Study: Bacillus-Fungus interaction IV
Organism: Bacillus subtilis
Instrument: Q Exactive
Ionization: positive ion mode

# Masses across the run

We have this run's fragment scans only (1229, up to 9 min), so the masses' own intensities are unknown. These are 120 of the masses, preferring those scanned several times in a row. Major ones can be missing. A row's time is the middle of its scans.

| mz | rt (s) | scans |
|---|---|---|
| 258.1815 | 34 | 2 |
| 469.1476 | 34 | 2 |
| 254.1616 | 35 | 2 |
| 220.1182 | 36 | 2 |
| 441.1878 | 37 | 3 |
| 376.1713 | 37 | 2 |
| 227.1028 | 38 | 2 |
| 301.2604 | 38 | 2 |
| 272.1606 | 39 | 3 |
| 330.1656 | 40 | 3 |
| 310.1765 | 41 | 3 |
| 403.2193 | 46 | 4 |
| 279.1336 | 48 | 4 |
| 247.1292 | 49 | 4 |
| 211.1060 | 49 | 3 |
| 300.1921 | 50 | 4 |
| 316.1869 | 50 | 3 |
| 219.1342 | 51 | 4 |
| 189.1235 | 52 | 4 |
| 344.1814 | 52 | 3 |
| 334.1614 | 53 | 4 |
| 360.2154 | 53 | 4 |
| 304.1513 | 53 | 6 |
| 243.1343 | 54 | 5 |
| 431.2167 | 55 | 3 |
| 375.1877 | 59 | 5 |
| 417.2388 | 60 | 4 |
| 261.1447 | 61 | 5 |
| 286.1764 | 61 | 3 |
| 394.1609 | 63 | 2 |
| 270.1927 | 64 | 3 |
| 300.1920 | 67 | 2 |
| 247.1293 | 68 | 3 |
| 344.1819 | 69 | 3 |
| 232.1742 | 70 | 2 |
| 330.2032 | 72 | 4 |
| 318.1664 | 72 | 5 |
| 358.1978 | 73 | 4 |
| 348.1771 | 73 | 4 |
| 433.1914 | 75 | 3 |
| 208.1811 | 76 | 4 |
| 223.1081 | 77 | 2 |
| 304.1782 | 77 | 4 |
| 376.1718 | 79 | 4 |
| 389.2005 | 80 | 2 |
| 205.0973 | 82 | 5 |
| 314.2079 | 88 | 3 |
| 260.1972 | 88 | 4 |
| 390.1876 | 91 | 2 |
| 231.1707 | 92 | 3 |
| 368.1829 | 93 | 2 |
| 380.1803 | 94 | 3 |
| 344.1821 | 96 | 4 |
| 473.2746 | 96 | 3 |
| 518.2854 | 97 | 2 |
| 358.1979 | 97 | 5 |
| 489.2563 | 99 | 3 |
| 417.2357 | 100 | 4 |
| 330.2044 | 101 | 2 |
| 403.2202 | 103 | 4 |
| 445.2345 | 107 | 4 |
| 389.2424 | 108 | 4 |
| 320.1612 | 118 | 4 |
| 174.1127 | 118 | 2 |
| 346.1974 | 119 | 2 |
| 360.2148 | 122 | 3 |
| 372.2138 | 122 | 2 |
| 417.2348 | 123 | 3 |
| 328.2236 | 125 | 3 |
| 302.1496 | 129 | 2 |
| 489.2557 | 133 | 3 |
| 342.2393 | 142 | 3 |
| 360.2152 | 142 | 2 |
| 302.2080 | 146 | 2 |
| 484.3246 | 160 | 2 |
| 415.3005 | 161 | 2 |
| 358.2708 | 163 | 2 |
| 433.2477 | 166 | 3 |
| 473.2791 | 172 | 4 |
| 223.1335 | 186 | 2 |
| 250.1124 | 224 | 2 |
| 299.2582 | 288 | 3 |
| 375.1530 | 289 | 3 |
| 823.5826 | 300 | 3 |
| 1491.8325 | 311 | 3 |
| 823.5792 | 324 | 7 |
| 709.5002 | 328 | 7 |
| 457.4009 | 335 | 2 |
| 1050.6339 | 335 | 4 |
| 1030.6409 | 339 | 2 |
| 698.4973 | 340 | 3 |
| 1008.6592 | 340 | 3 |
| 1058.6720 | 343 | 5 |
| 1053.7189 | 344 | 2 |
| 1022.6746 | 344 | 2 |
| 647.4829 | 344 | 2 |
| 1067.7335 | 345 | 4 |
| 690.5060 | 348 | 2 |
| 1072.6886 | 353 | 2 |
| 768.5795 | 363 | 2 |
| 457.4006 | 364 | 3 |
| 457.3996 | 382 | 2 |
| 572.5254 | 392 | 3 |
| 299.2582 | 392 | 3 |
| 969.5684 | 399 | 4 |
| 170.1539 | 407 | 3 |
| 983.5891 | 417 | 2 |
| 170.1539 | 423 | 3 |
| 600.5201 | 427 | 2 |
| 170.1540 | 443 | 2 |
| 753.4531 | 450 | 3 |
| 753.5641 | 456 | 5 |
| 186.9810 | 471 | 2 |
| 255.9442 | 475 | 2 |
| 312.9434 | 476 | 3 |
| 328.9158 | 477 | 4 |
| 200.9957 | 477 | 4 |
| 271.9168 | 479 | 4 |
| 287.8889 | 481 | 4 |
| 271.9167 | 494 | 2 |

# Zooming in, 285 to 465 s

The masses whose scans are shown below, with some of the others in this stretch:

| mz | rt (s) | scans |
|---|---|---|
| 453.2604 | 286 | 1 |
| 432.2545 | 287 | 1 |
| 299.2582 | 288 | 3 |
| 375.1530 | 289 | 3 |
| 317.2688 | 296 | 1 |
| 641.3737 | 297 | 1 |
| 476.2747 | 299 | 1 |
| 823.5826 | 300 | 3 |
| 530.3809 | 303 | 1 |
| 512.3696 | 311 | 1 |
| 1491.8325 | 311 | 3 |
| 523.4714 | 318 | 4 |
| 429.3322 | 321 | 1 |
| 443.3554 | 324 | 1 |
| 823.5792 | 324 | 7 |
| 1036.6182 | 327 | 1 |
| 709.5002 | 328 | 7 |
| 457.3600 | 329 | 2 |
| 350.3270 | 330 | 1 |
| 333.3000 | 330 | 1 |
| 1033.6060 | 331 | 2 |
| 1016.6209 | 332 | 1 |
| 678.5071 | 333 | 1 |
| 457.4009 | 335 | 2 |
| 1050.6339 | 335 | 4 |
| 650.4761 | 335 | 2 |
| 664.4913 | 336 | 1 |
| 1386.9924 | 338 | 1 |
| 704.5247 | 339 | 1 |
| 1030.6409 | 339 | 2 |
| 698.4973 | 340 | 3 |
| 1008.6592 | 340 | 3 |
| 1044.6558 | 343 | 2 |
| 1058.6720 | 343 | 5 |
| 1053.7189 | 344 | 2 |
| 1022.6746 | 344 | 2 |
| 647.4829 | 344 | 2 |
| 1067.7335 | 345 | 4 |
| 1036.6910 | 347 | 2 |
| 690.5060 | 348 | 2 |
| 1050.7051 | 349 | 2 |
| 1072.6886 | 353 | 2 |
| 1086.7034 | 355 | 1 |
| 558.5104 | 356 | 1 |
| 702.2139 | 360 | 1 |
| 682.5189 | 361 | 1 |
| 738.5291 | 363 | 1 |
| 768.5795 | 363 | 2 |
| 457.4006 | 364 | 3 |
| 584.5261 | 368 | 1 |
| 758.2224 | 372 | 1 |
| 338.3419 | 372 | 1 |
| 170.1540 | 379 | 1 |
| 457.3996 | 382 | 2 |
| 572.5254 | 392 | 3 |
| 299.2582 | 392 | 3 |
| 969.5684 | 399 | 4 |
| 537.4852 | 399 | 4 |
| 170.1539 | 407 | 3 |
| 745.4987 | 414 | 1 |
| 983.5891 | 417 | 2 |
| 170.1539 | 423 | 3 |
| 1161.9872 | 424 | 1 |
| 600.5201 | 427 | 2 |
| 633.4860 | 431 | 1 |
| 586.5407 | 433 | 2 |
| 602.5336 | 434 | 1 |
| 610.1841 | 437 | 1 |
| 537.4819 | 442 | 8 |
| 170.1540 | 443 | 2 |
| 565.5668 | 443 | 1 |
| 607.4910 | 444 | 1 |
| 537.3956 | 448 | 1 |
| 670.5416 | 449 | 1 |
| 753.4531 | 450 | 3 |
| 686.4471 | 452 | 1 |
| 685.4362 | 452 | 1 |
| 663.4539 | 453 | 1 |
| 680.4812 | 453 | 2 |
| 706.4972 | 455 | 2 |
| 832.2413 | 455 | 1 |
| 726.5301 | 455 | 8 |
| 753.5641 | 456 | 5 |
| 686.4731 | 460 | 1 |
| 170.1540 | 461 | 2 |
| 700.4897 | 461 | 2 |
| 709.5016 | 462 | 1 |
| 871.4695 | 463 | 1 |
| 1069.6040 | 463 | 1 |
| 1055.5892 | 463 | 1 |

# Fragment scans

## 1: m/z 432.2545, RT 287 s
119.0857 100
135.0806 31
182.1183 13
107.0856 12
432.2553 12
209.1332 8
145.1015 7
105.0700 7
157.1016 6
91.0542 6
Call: Tentative composition C28H34NO3+. Confidence 0.76.
Peaks: m/z 91.0542 C7H7+; m/z 105.0700 C8H9+; m/z 107.0856 C8H11+; m/z 119.0857 C9H11+; m/z 135.0806 C9H11O+; m/z 145.1015 C11H13+; m/z 157.1016 C12H13+; m/z 182.1183 C10H16NO2+; m/z 209.1332 C16H17+; m/z 432.2553 precursor

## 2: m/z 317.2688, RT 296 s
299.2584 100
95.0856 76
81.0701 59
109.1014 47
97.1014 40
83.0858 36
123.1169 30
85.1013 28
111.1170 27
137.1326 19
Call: Composition C18H37O4+; not identified further. Confidence 1.00.
Peaks: m/z 81.0701 C6H9+; m/z 83.0858 C6H11+; m/z 85.1013 C6H13+; m/z 95.0856 C7H11+; m/z 97.1014 C7H13+; m/z 109.1014 C8H13+; m/z 111.1170 C8H15+; m/z 123.1169 C9H15+; m/z 137.1326 C10H17+; m/z 299.2584 C18H35O3+ (loss of H2O)

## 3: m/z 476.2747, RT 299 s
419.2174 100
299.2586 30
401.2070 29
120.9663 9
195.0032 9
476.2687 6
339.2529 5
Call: Ion C21H44NNaO7P+, likely [M+Na]+ of C21H44NO7P; structure open. Confidence 0.99.
Candidates for C21H44NO7P [M+Na]+, with the chance of each: CCC(C)CCCCCCCCCCC(=O)OCC(O)COP(=O)(O)OCCNC 0.30; CCCCCCCCCCCCCCC(=O)OCC(O)COP(=O)(O)OCCNC (in silico) 0.14; other 0.56
Peaks: m/z 195.0032 C3H9NaO6P+; m/z 299.2586 C18H35O3+ (loss of C3H9NNaO4P); m/z 339.2529 C20H35O4+; m/z 401.2070 C18H35NaO6P+ (loss of C3H9NO); m/z 419.2174 C18H37NaO7P+ (loss of C3H7N)

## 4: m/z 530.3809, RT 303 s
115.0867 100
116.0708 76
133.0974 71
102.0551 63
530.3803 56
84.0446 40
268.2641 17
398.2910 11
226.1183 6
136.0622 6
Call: Ion C27H52N3O7+, likely [M+H]+ of C27H51N3O7; structure open. Confidence 0.99.
Candidates for C27H51N3O7 [M+H]+, with the chance of each: CCCCCCCCCCCCCCC(O)CC(=O)NC(CCC(=O)O)C(=O)NC(CCCN)C(=O)O (in silico) 0.23; other 0.77
Peaks: m/z 84.0446 C4H6NO+; m/z 102.0551 C4H8NO2+; m/z 115.0867 C5H11N2O+; m/z 116.0708 C5H10NO2+; m/z 133.0974 C5H13N2O2+; m/z 226.1183 C10H16N3O3+; m/z 268.2641 C17H34NO+; m/z 398.2910 C22H40NO5+ (loss of C5H12N2O2); m/z 530.3803 precursor

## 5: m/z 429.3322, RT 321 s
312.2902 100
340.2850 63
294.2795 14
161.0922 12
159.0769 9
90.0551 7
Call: Ion C23H45N2O5+, likely [M+H]+ of C23H44N2O5; structure open. Confidence 0.96.
Candidates for C23H44N2O5 [M+H]+, with the chance of each: CCCCCCCCCCCCCCC(O)CC(=O)NC(C)C(=O)NC(C)C(=O)O (in silico) 0.17; other 0.83
Peaks: m/z 90.0551 C3H8NO2+; m/z 159.0769 C6H11N2O3+; m/z 161.0922 C6H13N2O3+; m/z 294.2795 C19H36NO+ (loss of C4H9NO4); m/z 312.2902 C19H38NO2+ (loss of C4H7NO3); m/z 340.2850 C20H38NO3+ (loss of C3H7NO2)

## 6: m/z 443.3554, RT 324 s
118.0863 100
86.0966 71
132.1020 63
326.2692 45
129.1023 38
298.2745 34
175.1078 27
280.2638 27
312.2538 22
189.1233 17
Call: Low-mass fragments fit 132.1020 C6H14NO2+, 129.1023 C6H13N2O+, 118.0863 C5H12NO2+, 86.0966 C5H12N+. Possible markers: 86.0966 (leucine or isoleucine immonium). No formula scored well. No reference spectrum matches.

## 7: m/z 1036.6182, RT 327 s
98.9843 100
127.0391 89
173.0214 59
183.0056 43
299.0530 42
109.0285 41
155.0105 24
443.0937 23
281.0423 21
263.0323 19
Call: Low-mass fragments fit 127.0391 C6H7O3+, 109.0285 C6H5O2+. No formula scored well. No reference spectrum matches.

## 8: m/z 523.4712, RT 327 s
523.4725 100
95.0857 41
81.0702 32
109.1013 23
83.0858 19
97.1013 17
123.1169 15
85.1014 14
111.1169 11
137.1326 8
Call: Tentative composition C33H63O4+. Confidence 0.66.
Peaks: m/z 81.0702 C6H9+; m/z 83.0858 C6H11+; m/z 85.1014 C6H13+; m/z 95.0857 C7H11+; m/z 97.1013 C7H13+; m/z 109.1013 C8H13+; m/z 111.1169 C8H15+; m/z 123.1169 C9H15+; m/z 137.1326 C10H17+; m/z 523.4725 precursor

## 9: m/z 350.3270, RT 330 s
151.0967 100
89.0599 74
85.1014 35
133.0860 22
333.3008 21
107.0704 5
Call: Tentatively 2-[2-(2-tridecoxyethoxy)ethoxy]ethanol, CCCCCCCCCCCCCOCCOCCOCCO or a related isomer (C19H40O4, [M+NH4]+). Confidence 0.57.
Peaks: m/z 85.1014 C6H13+; m/z 107.0704 C4H11O3+; m/z 151.0967 C6H15O4+ (loss of C13H29N); m/z 333.3008 C19H41O4+ (loss of NH3)

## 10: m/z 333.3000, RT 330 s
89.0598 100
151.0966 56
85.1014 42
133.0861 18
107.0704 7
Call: Appears at about the same time as scan 9, and together they fit one molecule, C19H40O4, as [M+NH4]+ there and [M+H]+ here. So this ion is probably C19H41O4+.
Peaks: m/z 85.1014 C6H13+; m/z 107.0704 C4H11O3+; m/z 151.0966 C6H15O4+ (loss of C13H26)

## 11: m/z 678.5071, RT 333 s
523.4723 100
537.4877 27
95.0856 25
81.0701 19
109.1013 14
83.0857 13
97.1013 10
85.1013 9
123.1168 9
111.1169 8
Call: Composition C36H73NO8P+; not identified further. Confidence 0.99.
Peaks: m/z 81.0701 C6H9+; m/z 83.0857 C6H11+; m/z 85.1013 C6H13+; m/z 95.0856 C7H11+; m/z 97.1013 C7H13+; m/z 109.1013 C8H13+; m/z 111.1169 C8H15+; m/z 123.1168 C9H15+; m/z 523.4723 C33H63O4+ (loss of C3H10NO4P); m/z 537.4877 C34H65O4+ (loss of C2H8NO4P)

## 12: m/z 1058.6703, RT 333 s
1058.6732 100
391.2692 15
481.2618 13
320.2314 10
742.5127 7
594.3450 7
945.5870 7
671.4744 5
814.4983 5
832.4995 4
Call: Ion C53H93N7NaO13+, likely [M+Na]+ of C53H93N7O13; structure open. Confidence 0.90.
Peaks: m/z 320.2314 C16H31N3NaO2+; m/z 945.5870 C47H82N6NaO12+ (loss of C6H11NO); m/z 1058.6732 precursor

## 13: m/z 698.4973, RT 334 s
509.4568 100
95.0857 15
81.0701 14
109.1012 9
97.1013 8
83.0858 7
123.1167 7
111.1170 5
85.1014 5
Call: Level 3: PG 29:0 | C35H69O10P | [M+NH4]+. Sum composition; the individual chains are not resolved.
Peaks: m/z 81.0701 C6H9+; m/z 83.0858 C6H11+; m/z 85.1014 C6H13+; m/z 95.0857 C7H11+; m/z 97.1013 C7H13+; m/z 109.1012 C8H13+; m/z 111.1170 C8H15+; m/z 123.1167 C9H15+; m/z 509.4568 C32H61O4+

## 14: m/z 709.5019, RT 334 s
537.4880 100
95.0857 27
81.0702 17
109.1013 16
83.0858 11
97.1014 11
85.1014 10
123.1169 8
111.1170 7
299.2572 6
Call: Ion C37H74O10P+, likely [M+H]+ of C37H73O10P; structure open. Confidence 0.98.
Peaks: m/z 81.0702 C6H9+; m/z 83.0858 C6H11+; m/z 85.1014 C6H13+; m/z 95.0857 C7H11+; m/z 97.1014 C7H13+; m/z 109.1013 C8H13+; m/z 111.1170 C8H15+; m/z 123.1169 C9H15+; m/z 299.2572 C18H35O3+; m/z 537.4880 C34H65O4+ (loss of C3H9O6P)

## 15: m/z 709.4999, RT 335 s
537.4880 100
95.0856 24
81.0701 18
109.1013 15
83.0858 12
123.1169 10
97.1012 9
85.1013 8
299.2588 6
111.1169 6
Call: Ion C37H74O10P+, likely [M+H]+ of C37H73O10P; structure open. Confidence 0.98.
Peaks: m/z 81.0701 C6H9+; m/z 83.0858 C6H11+; m/z 85.1013 C6H13+; m/z 95.0856 C7H11+; m/z 97.1012 C7H13+; m/z 109.1013 C8H13+; m/z 111.1169 C8H15+; m/z 123.1169 C9H15+; m/z 299.2588 C18H35O3+; m/z 537.4880 C34H65O4+ (loss of C3H9O6P)

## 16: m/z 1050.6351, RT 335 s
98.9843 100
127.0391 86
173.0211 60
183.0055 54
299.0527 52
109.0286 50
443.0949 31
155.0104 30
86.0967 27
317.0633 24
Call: Low-mass fragments fit 127.0391 C6H7O3+, 109.0286 C6H5O2+, 86.0967 C5H12N+. Possible markers: 86.0967 (leucine or isoleucine immonium). No formula scored well. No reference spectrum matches.

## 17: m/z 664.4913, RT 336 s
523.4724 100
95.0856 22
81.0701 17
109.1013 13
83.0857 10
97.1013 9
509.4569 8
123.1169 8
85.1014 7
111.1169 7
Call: PE 30:0, C35H70NO8P, [M+H]+; phosphatidylethanolamine by its class-specific fragments. Only the total of carbons and double bonds is known.
Peaks: m/z 81.0701 C6H9+; m/z 83.0857 C6H11+; m/z 85.1014 C6H13+; m/z 95.0856 C7H11+; m/z 97.1013 C7H13+; m/z 109.1013 C8H13+; m/z 111.1169 C8H15+; m/z 123.1169 C9H15+; m/z 509.4569 C32H61O4+ (loss of C3H10NO4P); m/z 523.4724 C33H63O4+ (loss of C2H8NO4P)

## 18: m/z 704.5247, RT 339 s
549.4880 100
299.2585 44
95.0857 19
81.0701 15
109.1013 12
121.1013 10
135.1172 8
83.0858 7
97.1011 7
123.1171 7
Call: Composition C38H75NO8P+; not identified further. Confidence 1.00.
Peaks: m/z 81.0701 C6H9+; m/z 83.0858 C6H11+; m/z 95.0857 C7H11+; m/z 97.1011 C7H13+; m/z 109.1013 C8H13+; m/z 121.1013 C9H13+; m/z 123.1171 C9H15+; m/z 135.1172 C10H15+; m/z 299.2585 C18H35O3+; m/z 549.4880 C35H65O4+ (loss of C3H10NO4P)

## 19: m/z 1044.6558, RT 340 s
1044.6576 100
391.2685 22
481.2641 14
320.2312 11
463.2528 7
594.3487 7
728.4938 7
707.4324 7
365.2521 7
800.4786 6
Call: Level 2: Surfactin B | C52H91N7O13 | [M+Na]+ | CC(C)CCCCCCCCC1CC(=O)NC(CCC(=O)O)C(=O)NC(CC(C)C)C(=O)NC(CC(C)C)C(=O)NC(C(C)C)C(=O)NC(CC(=O)O)C(=O)NC(CC(C)C)C(=O)NC(CC(C)C)C(=O)O1 Chain, branch and double-bond positions are not determined.
Peaks: m/z 320.2312 C16H31N3NaO2+; m/z 1044.6576 precursor

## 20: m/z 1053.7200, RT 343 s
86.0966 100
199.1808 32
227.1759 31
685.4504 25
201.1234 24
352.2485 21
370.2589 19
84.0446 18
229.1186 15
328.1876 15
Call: Appears at about the same time as scan 12, and the two masses fit one molecule, C53H93N7O13, as [M+Na]+ there and [M+NH4]+ here. Tentatively CCCCCCCCCCCCC1CC(=O)NC(CCC(=O)O)C(=O)NC(CC(C)C)C(=O)NC(CC(C)C)C(=O)NC(C(C)C)C(=O)NC(CC(=O)O)C(=O)NC(CC(C)C)C(=O)NC(CC(C)C)C(=O)O1 or a related isomer (C53H93N7O13, [M+NH4]+). Confidence 0.52.
Candidates for C53H93N7O13 [M+NH4]+, with the chance of each: CCCCCCCCCCCCC1CC(=O)NC(CCC(=O)O)C(=O)NC(CC(C)C)C(=O)NC(CC(C)C)C(=O)NC(C(C)C)C(=O)NC(CC(=O)O)C(=O)NC(CC(C)C)C(=O)NC(CC(C)C)C(=O)O1 0.06; Surfactin C, CC(C)CCCCCCCCCC1CC(O)=NC(CCC(=O)O)C(O)=NC(CC(C)C)C(O)=NC(CC(C)C)C(O)=NC(C(C)C)C(O)=NC(CC(=O)O)C(O)=NC(CC(C)C)C(O)=NC(CC(C)C)C(=O)O1 0.06; other 0.88
Peaks: m/z 84.0446 C4H6NO+; m/z 86.0966 C5H12N+; m/z 199.1808 C11H23N2O+; m/z 201.1234 C9H17N2O3+; m/z 227.1759 C12H23N2O2+; m/z 229.1186 C10H17N2O4+

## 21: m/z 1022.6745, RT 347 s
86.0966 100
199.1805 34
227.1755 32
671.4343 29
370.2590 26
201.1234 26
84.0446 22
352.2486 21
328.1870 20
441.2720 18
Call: Comes out with scan 19, and together they fit one molecule, C52H91N7O13, as [M+Na]+ there and [M+H]+ here. The ion is then C52H92N7O13+.
Peaks: m/z 84.0446 C4H6NO+; m/z 86.0966 C5H12N+; m/z 199.1805 C11H23N2O+; m/z 201.1234 C9H17N2O3+; m/z 227.1755 C12H23N2O2+

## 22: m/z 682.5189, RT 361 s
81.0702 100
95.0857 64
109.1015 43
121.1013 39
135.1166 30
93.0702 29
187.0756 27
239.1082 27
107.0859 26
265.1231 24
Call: Ion C46H68NO3+, likely [M+NH4]+ of C46H64O3; structure open. Confidence 0.98. Class: Prenol lipids.
Peaks: m/z 81.0702 C6H9+; m/z 93.0702 C7H9+; m/z 95.0857 C7H11+; m/z 107.0859 C8H11+; m/z 109.1015 C8H13+; m/z 121.1013 C9H13+; m/z 135.1166 C10H15+; m/z 187.0756 C12H11O2+; m/z 265.1231 C18H17O2+

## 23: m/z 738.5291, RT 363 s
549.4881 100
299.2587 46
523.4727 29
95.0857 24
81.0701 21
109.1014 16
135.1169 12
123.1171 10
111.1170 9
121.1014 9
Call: Lipid: PG 32:1 (C38H73O10P, [M+NH4]+).
Peaks: m/z 81.0701 C6H9+; m/z 95.0857 C7H11+; m/z 109.1014 C8H13+; m/z 111.1170 C8H15+; m/z 121.1014 C9H13+; m/z 123.1171 C9H15+; m/z 135.1169 C10H15+; m/z 299.2587 C18H35O3+; m/z 523.4727 C33H63O4+; m/z 549.4881 C35H65O4+

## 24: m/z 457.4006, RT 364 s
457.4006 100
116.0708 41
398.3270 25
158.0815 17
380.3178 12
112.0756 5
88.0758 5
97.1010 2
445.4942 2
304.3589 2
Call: Composition C26H53N2O4+; not identified further. A better scan would help confirm this. Confidence 0.97.
Peaks: m/z 88.0758 C4H10NO+; m/z 97.1010 C7H13+; m/z 112.0756 C6H10NO+; m/z 116.0708 C5H10NO2+; m/z 158.0815 C7H12NO3+; m/z 380.3178 C23H42NO3+; m/z 398.3270 C23H44NO4+ (loss of C3H9N); m/z 457.4006 precursor

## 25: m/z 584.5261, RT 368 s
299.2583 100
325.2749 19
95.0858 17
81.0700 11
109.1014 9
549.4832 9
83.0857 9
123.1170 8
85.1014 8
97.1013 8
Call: Ion C35H70NO5+, likely [M+NH4]+ of C35H66O5; structure open. Confidence 0.99.
Peaks: m/z 81.0700 C6H9+; m/z 83.0857 C6H11+; m/z 85.1014 C6H13+; m/z 95.0858 C7H11+; m/z 97.1013 C7H13+; m/z 109.1014 C8H13+; m/z 123.1170 C9H15+; m/z 299.2583 C18H35O3+; m/z 325.2749 C20H37O3+

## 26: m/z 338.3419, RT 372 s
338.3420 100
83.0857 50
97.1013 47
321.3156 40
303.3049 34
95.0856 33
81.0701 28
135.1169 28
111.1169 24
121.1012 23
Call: Ion C22H44NO+, likely [M+H]+ of C22H43NO; structure open. Confidence 0.97. Class: Fatty Acyls.
Peaks: m/z 81.0701 C6H9+; m/z 83.0857 C6H11+; m/z 95.0856 C7H11+; m/z 97.1013 C7H13+; m/z 111.1169 C8H15+; m/z 121.1012 C9H13+; m/z 135.1169 C10H15+; m/z 303.3049 C22H39+ (loss of H2O + NH3); m/z 321.3156 C22H41O+ (loss of NH3); m/z 338.3420 precursor

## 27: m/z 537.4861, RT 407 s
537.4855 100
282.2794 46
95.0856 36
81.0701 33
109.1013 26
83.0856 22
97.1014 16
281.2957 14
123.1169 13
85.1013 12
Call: Low-mass fragments fit 123.1169 C9H15+, 109.1013 C8H13+, 97.1014 C7H13+, 95.0856 C7H11+, 85.1013 C6H13+, 83.0856 C6H11+, 81.0701 C6H9+. No formula scored well. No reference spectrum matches.

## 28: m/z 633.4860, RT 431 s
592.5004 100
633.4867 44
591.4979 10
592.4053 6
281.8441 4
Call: Composition C40H66NaO4+; not identified further. This ion alone may not settle the call. Some main peaks are unassigned, so the spectrum may be mixed.

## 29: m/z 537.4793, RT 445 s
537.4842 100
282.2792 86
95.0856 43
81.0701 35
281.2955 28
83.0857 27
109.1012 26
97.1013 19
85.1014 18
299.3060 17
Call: Tentative formulas, best first: C36H61N2O+ 0.77. Top candidate: [M+H]+ of C36H60N2O. Assuming C36H61N2O+: fragment formulas: 299.3060 C18H39N2O+, 282.2792 C18H36NO+, 281.2955 C18H37N2+, 109.1012 C8H13+, 97.1013 C7H13+, 95.0856 C7H11+, 85.1014 C6H13+, 83.0857 C6H11+, 81.0701 C6H9+. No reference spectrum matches.

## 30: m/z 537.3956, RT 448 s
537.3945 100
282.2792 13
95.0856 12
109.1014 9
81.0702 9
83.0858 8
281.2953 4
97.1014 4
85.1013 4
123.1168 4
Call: Low-mass fragments fit 123.1168 C9H15+, 109.1014 C8H13+, 97.1014 C7H13+, 95.0856 C7H11+, 85.1013 C6H13+, 83.0858 C6H11+, 81.0702 C6H9+. Tentative formulas, best first: C27H57N2O6S+ 0.31. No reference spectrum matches.

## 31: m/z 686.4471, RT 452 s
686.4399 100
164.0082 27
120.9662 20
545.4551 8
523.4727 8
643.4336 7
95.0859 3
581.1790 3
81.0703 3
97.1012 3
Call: Low-mass fragments fit 97.1012 C7H13+, 95.0859 C7H11+, 81.0703 C6H9+. No formula scored well. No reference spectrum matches.

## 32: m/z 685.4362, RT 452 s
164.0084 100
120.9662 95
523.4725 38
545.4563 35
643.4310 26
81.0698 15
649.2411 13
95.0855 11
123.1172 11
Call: Composition C42H63NaO4P+; not identified further. This ion alone may not settle the call.

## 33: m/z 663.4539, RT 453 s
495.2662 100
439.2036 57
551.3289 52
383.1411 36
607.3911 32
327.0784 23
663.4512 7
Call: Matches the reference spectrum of Tris(2,4-di-tert-butylphenyl)phosphate. Formula C42H63O4P, ion [M+H]+, structure CC(C)(C)c1ccc(OP(=O)(Oc2ccc(C(C)(C)C)cc2C(C)(C)C)Oc2ccc(C(C)(C)C)cc2C(C)(C)C)c(C(C)(C)C)c1. No standard was run, so an isomer is possible.
Peaks: m/z 383.1411 C22H24O4P+; m/z 439.2036 C26H32O4P+; m/z 495.2662 C30H40O4P+ (loss of C12H24); m/z 551.3289 C34H48O4P+ (loss of C8H16); m/z 607.3911 C38H56O4P+ (loss of C4H8); m/z 663.4512 precursor

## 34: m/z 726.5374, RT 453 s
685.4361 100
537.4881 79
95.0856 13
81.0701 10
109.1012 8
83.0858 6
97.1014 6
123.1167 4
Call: Low-mass fragments fit 109.1012 C8H13+, 97.1014 C7H13+, 95.0856 C7H11+, 83.0858 C6H11+, 81.0701 C6H9+. No formula scored well. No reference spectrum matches.

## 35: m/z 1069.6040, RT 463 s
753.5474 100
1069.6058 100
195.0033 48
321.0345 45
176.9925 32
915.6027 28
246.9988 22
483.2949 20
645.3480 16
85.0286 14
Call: Tentative composition C50H95NaO20P+. Confidence 0.59.
Peaks: m/z 85.0286 C4H5O2+; m/z 176.9925 C3H7NaO5P+; m/z 195.0033 C3H9NaO6P+; m/z 246.9988 C6H9NaO7P+; m/z 1069.6058 precursor

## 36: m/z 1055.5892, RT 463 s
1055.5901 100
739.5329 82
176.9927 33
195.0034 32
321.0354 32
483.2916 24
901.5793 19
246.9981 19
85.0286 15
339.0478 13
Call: Low-mass fragments fit 85.0286 C4H5O2+. No formula scored well. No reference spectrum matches.

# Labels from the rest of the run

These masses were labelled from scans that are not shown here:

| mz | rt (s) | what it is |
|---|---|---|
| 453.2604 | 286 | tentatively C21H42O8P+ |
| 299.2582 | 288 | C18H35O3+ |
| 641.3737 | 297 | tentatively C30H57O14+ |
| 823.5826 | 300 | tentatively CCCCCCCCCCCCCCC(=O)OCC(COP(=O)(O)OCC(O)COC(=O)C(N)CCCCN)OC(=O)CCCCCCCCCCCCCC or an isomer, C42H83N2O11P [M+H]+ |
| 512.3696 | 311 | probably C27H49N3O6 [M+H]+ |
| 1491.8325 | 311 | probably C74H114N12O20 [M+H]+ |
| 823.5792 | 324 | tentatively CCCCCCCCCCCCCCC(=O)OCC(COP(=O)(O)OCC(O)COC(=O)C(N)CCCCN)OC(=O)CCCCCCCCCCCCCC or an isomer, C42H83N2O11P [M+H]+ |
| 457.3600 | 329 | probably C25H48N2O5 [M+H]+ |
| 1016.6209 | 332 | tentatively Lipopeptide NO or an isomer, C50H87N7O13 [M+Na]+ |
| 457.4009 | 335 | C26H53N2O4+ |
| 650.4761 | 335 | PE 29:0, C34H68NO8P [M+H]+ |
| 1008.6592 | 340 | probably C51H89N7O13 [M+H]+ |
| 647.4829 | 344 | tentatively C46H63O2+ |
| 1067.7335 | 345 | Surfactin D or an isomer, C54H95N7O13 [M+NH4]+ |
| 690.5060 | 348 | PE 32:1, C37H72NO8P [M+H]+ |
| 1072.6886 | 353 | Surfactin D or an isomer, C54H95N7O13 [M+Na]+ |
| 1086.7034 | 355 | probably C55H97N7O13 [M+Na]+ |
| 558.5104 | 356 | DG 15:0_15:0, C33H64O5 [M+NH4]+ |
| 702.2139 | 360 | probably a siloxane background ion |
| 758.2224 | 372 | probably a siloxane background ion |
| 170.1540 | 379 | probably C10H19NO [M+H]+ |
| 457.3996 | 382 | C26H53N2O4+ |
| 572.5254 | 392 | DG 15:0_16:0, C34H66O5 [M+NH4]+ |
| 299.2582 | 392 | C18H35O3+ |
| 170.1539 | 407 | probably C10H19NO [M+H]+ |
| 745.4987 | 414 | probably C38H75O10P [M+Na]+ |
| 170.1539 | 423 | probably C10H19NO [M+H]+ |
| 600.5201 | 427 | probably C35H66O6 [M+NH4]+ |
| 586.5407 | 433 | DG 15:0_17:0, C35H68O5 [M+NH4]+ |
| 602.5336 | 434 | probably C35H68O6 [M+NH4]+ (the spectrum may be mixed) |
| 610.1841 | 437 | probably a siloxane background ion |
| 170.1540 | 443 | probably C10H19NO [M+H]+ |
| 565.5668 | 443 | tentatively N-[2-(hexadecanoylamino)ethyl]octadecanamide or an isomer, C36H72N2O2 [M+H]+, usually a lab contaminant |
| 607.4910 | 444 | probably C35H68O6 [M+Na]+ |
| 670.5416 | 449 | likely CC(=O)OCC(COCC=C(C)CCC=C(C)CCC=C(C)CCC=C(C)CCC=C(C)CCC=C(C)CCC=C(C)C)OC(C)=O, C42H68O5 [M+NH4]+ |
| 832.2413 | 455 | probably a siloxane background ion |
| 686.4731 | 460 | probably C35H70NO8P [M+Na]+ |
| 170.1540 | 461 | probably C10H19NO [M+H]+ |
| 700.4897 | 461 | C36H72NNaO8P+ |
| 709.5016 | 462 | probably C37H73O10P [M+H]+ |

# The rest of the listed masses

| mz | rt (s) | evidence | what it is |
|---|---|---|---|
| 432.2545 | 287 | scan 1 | tentatively C28H34NO3+ |
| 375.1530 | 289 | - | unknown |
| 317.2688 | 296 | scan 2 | C18H37O4+ |
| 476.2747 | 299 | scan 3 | probably C21H44NO7P [M+Na]+ |
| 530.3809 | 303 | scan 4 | probably C27H51N3O7 [M+H]+ |
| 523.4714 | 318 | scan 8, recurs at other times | tentatively C33H63O4+ (perhaps background, or a peak's tail) |
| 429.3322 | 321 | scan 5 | probably C23H44N2O5 [M+H]+ |
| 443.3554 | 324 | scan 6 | unknown |
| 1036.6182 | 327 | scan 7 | unknown |
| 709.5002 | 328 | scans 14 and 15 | probably C37H73O10P [M+H]+ |
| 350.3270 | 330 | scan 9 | tentatively 2-[2-(2-tridecoxyethoxy)ethoxy]ethanol or an isomer, C19H40O4 [M+NH4]+, usually a lab contaminant |
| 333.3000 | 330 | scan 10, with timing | probably [M+H]+ of the molecule that gives 350.3270 (tentatively 2-[2-(2-tridecoxyethoxy)ethoxy]ethanol or an isomer), usually a lab contaminant |
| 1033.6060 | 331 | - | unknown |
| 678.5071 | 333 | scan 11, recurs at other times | C36H73NO8P+ (perhaps background, or a peak's tail) |
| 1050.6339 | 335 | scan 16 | unknown |
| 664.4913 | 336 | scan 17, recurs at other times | PE 30:0, C35H70NO8P [M+H]+ (perhaps background, or a peak's tail) |
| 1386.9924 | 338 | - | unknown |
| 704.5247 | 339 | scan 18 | C38H75NO8P+ |
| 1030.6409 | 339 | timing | probably [M+Na]+ of the molecule that gives 1008.6592 (C51H89N7O13) |
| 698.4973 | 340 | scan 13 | PG 29:0 or its isomer BMP, C35H69O10P [M+NH4]+ |
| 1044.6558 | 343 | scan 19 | putatively Surfactin B or an isomer, C52H91N7O13 [M+Na]+ |
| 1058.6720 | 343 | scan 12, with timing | probably [M+Na]+ of the molecule that gives 1053.7189 (C53H93N7O13) |
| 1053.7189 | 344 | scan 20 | tentatively CCCCCCCCCCCCC1CC(=O)NC(CCC(=O)O)C(=O)NC(CC(C)C)C(=O)NC(CC(C)C)C(=O)NC(C(C)C)C(=O)NC(CC(=O)O)C(=O)NC(CC(C)C)C(=O)NC(CC(C)C)C(=O)O1 or an isomer, C53H93N7O13 [M+NH4]+ |
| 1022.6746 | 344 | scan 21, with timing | probably [M+H]+ of the molecule that gives 1044.6558 (putatively Surfactin B or an isomer) |
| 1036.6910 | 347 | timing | probably [M+H]+ of the molecule that gives 1053.7189 (C53H93N7O13) |
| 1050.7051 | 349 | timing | probably [M+H]+ of the molecule that gives 1067.7335 (Surfactin D or an isomer) |
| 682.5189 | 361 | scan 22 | probably C46H64O3 [M+NH4]+ |
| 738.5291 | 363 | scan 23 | PG 32:1 or its isomer BMP, C38H73O10P [M+NH4]+ |
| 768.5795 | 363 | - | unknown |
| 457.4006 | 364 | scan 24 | probably C26H53N2O4+ |
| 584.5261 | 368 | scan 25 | probably C35H66O5 [M+NH4]+ |
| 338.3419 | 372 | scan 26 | probably C22H43NO [M+H]+ |
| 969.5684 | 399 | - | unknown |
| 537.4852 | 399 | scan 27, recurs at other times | unknown (perhaps background, or a peak's tail) |
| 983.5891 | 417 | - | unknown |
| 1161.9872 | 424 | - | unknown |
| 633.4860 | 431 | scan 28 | probably C40H66NaO4+ (the spectrum may be mixed) |
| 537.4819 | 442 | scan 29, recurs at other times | unknown (perhaps background, or a peak's tail) |
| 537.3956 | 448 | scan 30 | unknown |
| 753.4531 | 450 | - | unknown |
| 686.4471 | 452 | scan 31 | unknown |
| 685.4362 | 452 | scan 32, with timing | probably [M+Na]+ of the molecule that gives 663.4539 (putatively Tris(2,4-di-tert-butylphenyl)phosphate), usually a lab contaminant |
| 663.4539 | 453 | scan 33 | putatively Tris(2,4-di-tert-butylphenyl)phosphate, C42H63O4P [M+H]+, usually a lab contaminant |
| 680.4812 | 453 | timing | probably [M+NH4]+ of the molecule that gives 663.4539 (putatively Tris(2,4-di-tert-butylphenyl)phosphate), usually a lab contaminant |
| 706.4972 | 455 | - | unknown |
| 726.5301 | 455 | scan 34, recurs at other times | unknown (perhaps background, or a peak's tail) |
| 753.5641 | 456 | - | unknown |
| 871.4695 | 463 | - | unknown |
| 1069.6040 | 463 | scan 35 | tentatively C50H95NaO20P+ |
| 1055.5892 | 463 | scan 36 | unknown |

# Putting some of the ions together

- At 330 s, 2 masses probably come from one molecule, tentatively 2-[2-(2-tridecoxyethoxy)ethoxy]ethanol or an isomer (C19H40O4), usually a lab contaminant: 350.3270 [M+NH4]+ and 333.3000 [M+H]+.
- At 340 s, 2 masses probably come from one molecule, C51H89N7O13: 1008.6592 [M+H]+ and 1030.6409 [M+Na]+.
- At 343 s, 2 masses probably come from one molecule, putatively Surfactin B or an isomer (C52H91N7O13): 1044.6558 [M+Na]+ and 1022.6746 [M+H]+.
- At 344 s, 3 masses probably come from one molecule, tentatively CCCCCCCCCCCCC1CC(=O)NC(CCC(=O)O)C(=O)NC(CC(C)C)C(=O)NC(CC(C)C)C(=O)NC(C(C)C)C(=O)NC(CC(=O)O)C(=O)NC(CC(C)C)C(=O)NC(CC(C)C)C(=O)O1 or an isomer (C53H93N7O13): 1053.7189 [M+NH4]+, 1036.6910 [M+H]+ and 1058.6720 [M+Na]+.
- At 345 s, 2 masses probably come from one molecule, Surfactin D or an isomer (C54H95N7O13): 1067.7335 [M+NH4]+ and 1050.7051 [M+H]+.
- At 453 s, 3 masses probably come from one molecule, putatively Tris(2,4-di-tert-butylphenyl)phosphate (C42H63O4P), usually a lab contaminant: 663.4539 [M+H]+, 685.4362 [M+Na]+ and 680.4812 [M+NH4]+.